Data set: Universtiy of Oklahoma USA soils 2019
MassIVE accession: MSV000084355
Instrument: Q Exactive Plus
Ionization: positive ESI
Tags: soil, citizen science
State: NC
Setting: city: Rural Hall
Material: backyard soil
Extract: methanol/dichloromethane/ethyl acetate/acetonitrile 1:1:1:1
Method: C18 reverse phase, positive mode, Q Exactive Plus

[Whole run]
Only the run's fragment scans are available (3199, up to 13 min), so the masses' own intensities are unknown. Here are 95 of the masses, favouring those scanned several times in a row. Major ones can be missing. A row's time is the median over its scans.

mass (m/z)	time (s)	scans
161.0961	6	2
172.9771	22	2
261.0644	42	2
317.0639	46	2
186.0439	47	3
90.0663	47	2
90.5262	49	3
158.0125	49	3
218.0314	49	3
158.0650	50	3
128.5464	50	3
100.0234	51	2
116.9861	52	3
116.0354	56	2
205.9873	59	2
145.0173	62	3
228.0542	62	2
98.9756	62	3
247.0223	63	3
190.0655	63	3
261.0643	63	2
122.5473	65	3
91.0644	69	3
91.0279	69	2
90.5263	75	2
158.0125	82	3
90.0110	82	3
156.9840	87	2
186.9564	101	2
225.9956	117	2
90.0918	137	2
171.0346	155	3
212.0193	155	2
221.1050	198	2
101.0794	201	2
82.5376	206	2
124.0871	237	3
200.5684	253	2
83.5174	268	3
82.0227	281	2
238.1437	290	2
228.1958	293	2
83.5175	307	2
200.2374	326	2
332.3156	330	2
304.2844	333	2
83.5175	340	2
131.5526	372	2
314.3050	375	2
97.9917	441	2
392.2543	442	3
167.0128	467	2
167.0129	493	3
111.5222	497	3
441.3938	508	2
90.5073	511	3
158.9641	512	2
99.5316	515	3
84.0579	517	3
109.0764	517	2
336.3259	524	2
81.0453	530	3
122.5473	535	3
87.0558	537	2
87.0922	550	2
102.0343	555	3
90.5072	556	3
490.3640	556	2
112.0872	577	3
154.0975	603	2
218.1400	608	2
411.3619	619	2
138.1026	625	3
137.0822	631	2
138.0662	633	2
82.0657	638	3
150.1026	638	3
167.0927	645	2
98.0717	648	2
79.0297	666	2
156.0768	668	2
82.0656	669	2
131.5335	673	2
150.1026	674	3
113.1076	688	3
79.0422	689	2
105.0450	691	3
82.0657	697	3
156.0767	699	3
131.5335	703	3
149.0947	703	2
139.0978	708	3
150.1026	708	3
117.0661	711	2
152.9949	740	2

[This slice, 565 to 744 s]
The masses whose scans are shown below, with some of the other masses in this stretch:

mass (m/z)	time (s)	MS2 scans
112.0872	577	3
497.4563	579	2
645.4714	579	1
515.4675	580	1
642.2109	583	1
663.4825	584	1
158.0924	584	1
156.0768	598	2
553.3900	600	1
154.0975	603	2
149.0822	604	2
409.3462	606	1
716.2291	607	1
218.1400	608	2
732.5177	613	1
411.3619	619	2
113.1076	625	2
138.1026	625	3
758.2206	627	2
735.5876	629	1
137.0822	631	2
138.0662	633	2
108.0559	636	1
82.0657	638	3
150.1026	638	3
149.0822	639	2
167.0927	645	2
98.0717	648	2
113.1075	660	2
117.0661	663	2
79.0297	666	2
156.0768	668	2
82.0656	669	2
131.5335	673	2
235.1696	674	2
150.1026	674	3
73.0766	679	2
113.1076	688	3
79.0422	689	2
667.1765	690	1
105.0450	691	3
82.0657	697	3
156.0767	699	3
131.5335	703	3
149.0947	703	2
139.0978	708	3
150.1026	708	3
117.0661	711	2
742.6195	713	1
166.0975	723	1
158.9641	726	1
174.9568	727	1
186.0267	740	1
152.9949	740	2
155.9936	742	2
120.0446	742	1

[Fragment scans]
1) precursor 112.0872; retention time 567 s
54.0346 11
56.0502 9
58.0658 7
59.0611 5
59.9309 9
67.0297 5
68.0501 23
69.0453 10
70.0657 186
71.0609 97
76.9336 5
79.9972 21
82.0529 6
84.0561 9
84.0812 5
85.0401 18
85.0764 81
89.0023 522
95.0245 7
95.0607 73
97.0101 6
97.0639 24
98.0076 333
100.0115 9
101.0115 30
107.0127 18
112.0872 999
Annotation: C5H10N3+; most likely C5H9N3 as [M+H]+. No structure assigned.

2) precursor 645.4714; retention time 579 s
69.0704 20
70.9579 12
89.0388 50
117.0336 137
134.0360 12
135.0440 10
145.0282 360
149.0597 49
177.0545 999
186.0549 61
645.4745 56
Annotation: Ion formula probably C39H65O7+.
Fragment ions:
89.0388 C7H5+
117.0336 C8H5O+
145.0282 C9H5O2+
149.0597 C9H9O2+
177.0545 C10H9O3+
645.4745 precursor

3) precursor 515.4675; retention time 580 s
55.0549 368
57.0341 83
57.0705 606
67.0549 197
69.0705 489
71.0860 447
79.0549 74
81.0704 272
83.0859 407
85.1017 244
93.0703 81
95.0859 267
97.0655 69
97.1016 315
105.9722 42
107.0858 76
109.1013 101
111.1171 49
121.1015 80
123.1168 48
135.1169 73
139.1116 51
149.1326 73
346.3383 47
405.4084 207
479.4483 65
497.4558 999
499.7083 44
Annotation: C31H63O5+; most likely C31H62O5 as [M+H]+. No structure assigned.
Fragment ions:
55.0549 C4H7+
57.0341 C3H5O+
57.0705 C4H9+
67.0549 C5H7+
69.0705 C5H9+
71.0860 C5H11+
79.0549 C6H7+
81.0704 C6H9+
83.0859 C6H11+
85.1017 C6H13+
93.0703 C7H9+
95.0859 C7H11+
97.0655 C6H9O+
97.1016 C7H13+
107.0858 C8H11+
109.1013 C8H13+
111.1171 C8H15+
121.1015 C9H13+
123.1168 C9H15+
135.1169 C10H15+
139.1116 C9H15O+
149.1326 C11H17+
405.4084 C28H53O+
479.4483 C31H59O3+ (2 H2O lost)
497.4558 C31H61O4+ (H2O lost)

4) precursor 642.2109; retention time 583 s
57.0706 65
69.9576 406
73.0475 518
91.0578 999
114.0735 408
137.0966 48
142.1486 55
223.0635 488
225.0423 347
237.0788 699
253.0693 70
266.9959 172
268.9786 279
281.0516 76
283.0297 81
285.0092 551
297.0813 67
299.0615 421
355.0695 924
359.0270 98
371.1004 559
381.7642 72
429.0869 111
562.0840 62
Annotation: Reads as siloxane background ion.

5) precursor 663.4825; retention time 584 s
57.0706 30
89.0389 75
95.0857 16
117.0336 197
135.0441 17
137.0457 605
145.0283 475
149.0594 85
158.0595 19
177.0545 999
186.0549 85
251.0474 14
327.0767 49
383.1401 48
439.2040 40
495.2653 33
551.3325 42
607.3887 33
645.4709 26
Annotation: Tentatively COc1cc(C=CC(=O)OCCCCCCCCCCCCCCCCCCCCCCCCCC(=O)OCC(O)CO)ccc1O or a related isomer (C39H66O8, [M+H]+).
Fragment ions:
89.0389 C7H5+
117.0336 C8H5O+
137.0457 C4H9O5+
145.0283 C9H5O2+
149.0594 C9H9O2+
177.0545 C10H9O3+

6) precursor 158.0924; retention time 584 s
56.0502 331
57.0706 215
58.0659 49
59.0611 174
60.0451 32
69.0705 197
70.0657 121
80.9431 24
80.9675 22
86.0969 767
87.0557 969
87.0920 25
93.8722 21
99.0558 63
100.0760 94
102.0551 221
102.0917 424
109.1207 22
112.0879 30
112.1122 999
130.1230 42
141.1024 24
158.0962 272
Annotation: The ion is C6H12N3O2+.
Fragment ions:
56.0502 C3H6N+ (C3H6N2O2 lost)
57.0706 C4H9+ (C2H3N3O2 lost)
58.0659 C3H8N+ (C3H4N2O2 lost)
59.0611 C2H7N2+ (C4H5NO2 lost)
69.0705 C5H9+ (CH3N3O2 lost)
70.0657 C4H8N+ (C2H4N2O2 lost)
86.0969 C5H12N+ (CN2O2 lost)
87.0557 C3H7N2O+ (C3H5NO lost)
99.0558 C4H7N2O+ (C2H5NO lost)
100.0760 C5H10NO+ (CH2N2O lost)
102.0551 C4H8NO2+ (C2H4N2 lost)
102.0917 C5H12NO+ (CN2O lost)

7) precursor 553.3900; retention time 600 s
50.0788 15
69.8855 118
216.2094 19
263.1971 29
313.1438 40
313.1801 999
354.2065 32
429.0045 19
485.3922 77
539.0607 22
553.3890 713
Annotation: Ion formula probably C30H58NaO5S+. A better scan would help confirm this.
Fragment ions:
313.1438 C14H26NaO4S+
313.1801 C15H30NaO3S+
553.3890 precursor
Ranked candidates for C30H58O5S [M+Na]+:
24% Didodecyl 3,3'-sulphinylbispropionate, CCCCCCCCCCCCOC(=O)CC[S+]([O-])CCC(=O)OCCCCCCCCCCCC
76% none of these

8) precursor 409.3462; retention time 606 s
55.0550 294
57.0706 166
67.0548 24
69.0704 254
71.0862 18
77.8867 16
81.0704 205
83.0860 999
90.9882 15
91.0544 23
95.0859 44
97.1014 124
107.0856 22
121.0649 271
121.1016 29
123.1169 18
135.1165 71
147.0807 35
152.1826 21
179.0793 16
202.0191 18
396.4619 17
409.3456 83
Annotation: Tentatively CCC(C=CC(C)C1CCC2C3CCC4=CC(=O)C=CC4(C)C3CCC12C)C(C)C (C29H44O, [M+H]+).
Fragment ions:
55.0550 C4H7+
57.0706 C4H9+
69.0704 C5H9+
81.0704 C6H9+
83.0860 C6H11+
95.0859 C7H11+
97.1014 C7H13+
121.0649 C8H9O+
135.1165 C10H15+
409.3456 precursor
Ranked candidates for C29H44O [M+H]+:
59% CCC(C=CC(C)C1CCC2C3CCC4=CC(=O)C=CC4(C)C3CCC12C)C(C)C
6% CCC(C=CC(C)C1CCC2C3CC(=O)C4=CC=CCC4(C)C3CCC12C)C(C)C
5% CCC(C=CC(C)C1CCC2C3CCC4=CC=CC(=O)C4(C)C3CCC12C)C(C)C
30% none of these

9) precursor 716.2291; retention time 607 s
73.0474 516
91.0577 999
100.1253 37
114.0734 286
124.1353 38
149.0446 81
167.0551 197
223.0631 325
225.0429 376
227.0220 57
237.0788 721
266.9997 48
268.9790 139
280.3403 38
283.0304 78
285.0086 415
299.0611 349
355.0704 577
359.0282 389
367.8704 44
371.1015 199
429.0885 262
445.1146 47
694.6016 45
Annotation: Reads as siloxane background ion.

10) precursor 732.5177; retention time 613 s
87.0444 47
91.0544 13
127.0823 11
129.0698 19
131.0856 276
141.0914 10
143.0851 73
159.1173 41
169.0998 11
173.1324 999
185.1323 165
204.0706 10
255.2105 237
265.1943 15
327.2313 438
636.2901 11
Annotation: Tentatively CC(C)c1ccc2c(c1)CCC1C(C)(C(=O)OCCOCCOCCOC(=O)C3(C)CCCC4(C)c5ccc(C(C)C)cc5CCC34)CCCC21C (C46H66O6, [M+NH4]+).
Fragment ions:
87.0444 C4H7O2+
131.0856 C10H11+
143.0851 C11H11+
159.1173 C12H15+
173.1324 C13H17+
185.1323 C14H17+
255.2105 C19H27+
327.2313 C22H31O2+
Ranked candidates for C46H66O6 [M+NH4]+:
65% CC(C)c1ccc2c(c1)CCC1C(C)(C(=O)OCCOCCOCCOC(=O)C3(C)CCCC4(C)c5ccc(C(C)C)cc5CCC34)CCCC21C
35% none of these

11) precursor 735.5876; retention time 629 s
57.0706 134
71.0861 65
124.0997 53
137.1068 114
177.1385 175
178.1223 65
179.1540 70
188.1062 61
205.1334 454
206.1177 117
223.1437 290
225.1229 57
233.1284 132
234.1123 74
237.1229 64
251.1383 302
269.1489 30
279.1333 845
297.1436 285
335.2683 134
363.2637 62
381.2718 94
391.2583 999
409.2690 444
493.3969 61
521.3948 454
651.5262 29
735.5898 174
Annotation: By mass alone: 137.1068 C8H13N2+, 71.0861 C5H11+, 57.0706 C4H9+. Ranked ion formulas (unconfirmed): C43H79N2O7+, score 0.30.

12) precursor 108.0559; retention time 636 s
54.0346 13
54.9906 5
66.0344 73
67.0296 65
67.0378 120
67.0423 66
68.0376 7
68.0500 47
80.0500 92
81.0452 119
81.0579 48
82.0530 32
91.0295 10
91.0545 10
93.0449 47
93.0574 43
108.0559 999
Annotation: The ion is C5H6N3+.
Fragment ions:
54.0346 C3H4N+ (C2H2N2 lost)
66.0344 C4H4N+ (CH2N2 lost)
67.0296 C3H3N2+ (C2H3N lost)
68.0500 C4H6N+ (CN2 lost)
81.0452 C4H5N2+ (HCN lost)
91.0295 C5H3N2+ (NH3 lost)
108.0559 precursor

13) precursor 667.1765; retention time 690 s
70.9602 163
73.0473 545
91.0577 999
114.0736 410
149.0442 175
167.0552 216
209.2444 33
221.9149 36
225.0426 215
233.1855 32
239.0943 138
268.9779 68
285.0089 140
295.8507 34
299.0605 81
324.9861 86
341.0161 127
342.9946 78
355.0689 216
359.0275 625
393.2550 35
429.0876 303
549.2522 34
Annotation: Reads as siloxane background ion.

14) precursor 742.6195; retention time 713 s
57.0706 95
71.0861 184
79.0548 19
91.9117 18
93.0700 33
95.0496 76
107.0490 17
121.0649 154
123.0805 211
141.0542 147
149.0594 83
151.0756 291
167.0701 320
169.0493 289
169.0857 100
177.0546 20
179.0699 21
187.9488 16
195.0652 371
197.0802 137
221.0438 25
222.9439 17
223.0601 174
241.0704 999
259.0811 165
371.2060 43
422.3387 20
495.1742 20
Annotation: By mass alone: 95.0496 C6H7O+, 71.0861 C5H11+, 57.0706 C4H9+.

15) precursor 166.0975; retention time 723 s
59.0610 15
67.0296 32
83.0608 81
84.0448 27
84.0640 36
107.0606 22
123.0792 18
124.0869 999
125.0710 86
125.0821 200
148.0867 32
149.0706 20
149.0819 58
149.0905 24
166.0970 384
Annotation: C8H12N3O+; most likely C8H11N3O as [M+H]+. No structure assigned.
Fragment ions:
83.0608 C4H7N2+ (C4H5NO lost)
124.0869 C6H10N3+ (C2H2O lost)
125.0710 C6H9N2O+ (C2H3N lost)
166.0970 precursor
Ranked candidates for C8H11N3O [M+H]+:
9% N-(2,5-dimethylpyrimidin-4-yl)acetamide, CC(=O)Nc1nc(C)ncc1C (in silico)
4% CC(=O)Nc1cnc(C)nc1C (in silico)
4% CC(=O)Nc1nc(C)cnc1C (in silico)
83% none of these

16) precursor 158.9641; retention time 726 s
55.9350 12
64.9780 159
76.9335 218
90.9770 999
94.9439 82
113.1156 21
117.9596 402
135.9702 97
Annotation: Reads as salt cluster ion.

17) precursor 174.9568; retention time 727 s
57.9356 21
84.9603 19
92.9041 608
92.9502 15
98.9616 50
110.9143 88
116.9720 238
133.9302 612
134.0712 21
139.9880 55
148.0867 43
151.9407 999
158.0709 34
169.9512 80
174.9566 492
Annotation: Reads as inorganic or metal-containing ion.

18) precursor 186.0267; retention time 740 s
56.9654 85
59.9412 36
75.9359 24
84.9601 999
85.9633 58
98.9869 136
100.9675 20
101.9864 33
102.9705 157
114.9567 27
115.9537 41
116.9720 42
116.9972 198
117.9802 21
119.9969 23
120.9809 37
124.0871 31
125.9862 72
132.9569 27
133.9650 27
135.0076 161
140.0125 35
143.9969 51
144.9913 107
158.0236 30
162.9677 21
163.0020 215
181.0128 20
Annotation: Reads as inorganic or metal-containing ion.

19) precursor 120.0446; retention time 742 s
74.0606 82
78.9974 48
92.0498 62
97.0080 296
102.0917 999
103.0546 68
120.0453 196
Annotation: Ion formula probably C7H6NO+. The call may need more than this one scan.

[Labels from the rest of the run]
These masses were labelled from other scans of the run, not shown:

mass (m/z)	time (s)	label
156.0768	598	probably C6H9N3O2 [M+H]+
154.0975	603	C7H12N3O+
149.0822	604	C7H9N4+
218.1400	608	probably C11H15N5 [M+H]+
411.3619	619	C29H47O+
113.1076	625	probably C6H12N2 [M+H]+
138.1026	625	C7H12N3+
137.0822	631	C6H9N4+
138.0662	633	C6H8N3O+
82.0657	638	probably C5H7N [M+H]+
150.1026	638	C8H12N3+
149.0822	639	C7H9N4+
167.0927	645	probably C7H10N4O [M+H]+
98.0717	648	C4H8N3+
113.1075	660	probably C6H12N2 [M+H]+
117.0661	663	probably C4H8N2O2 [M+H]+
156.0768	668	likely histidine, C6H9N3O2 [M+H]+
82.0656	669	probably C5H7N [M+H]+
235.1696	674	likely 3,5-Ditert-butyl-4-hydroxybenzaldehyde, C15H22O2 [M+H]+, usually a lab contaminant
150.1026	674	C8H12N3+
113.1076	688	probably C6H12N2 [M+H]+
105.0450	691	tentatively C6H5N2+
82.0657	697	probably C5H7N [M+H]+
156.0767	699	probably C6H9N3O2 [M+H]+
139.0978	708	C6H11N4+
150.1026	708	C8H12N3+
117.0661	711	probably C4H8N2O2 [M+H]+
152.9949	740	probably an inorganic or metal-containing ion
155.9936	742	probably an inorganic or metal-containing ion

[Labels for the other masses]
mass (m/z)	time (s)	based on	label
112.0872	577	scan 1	probably C5H9N3 [M+H]+
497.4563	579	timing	probably [M+H-H2O]+ of the molecule that gives 515.4675 (C31H62O5)
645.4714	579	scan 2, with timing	probably [M+H-H2O]+ of the molecule that gives 663.4825 (C39H66O8)
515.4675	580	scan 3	probably C31H62O5 [M+H]+
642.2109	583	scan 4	probably a siloxane background ion
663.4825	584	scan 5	tentatively COc1cc(C=CC(=O)OCCCCCCCCCCCCCCCCCCCCCCCCCC(=O)OCC(O)CO)ccc1O or an isomer, C39H66O8 [M+H]+
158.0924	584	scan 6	C6H12N3O2+
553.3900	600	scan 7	tentatively C30H58NaO5S+
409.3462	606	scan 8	tentatively CCC(C=CC(C)C1CCC2C3CCC4=CC(=O)C=CC4(C)C3CCC12C)C(C)C, C29H44O [M+H]+
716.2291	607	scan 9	probably a siloxane background ion
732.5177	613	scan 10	tentatively CC(C)c1ccc2c(c1)CCC1C(C)(C(=O)OCCOCCOCCOC(=O)C3(C)CCCC4(C)c5ccc(C(C)C)cc5CCC34)CCCC21C, C46H66O6 [M+NH4]+, usually a lab contaminant
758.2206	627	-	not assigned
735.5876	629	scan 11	not assigned
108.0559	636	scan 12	C5H6N3+
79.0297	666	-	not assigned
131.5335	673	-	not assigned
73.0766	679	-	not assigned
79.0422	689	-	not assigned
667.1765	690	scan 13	probably a siloxane background ion
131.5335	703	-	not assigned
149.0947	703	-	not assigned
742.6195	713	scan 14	not assigned
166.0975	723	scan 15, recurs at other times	probably C8H11N3O [M+H]+ (perhaps background, or a peak's tail)
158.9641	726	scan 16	probably a salt cluster ion
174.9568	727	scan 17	probably an inorganic or metal-containing ion
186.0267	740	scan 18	probably an inorganic or metal-containing ion
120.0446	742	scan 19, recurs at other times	tentatively C7H6NO+ (perhaps background, or a peak's tail)

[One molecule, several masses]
- At 580 s, 2 masses probably come from one molecule, C31H62O5: 515.4675 [M+H]+ and 497.4563 [M+H-H2O]+.
- At 584 s, 2 masses probably come from one molecule, tentatively COc1cc(C=CC(=O)OCCCCCCCCCCCCCCCCCCCCCCCCCC(=O)OCC(O)CO)ccc1O or an isomer (C39H66O8): 663.4825 [M+H]+ and 645.4714 [M+H-H2O]+.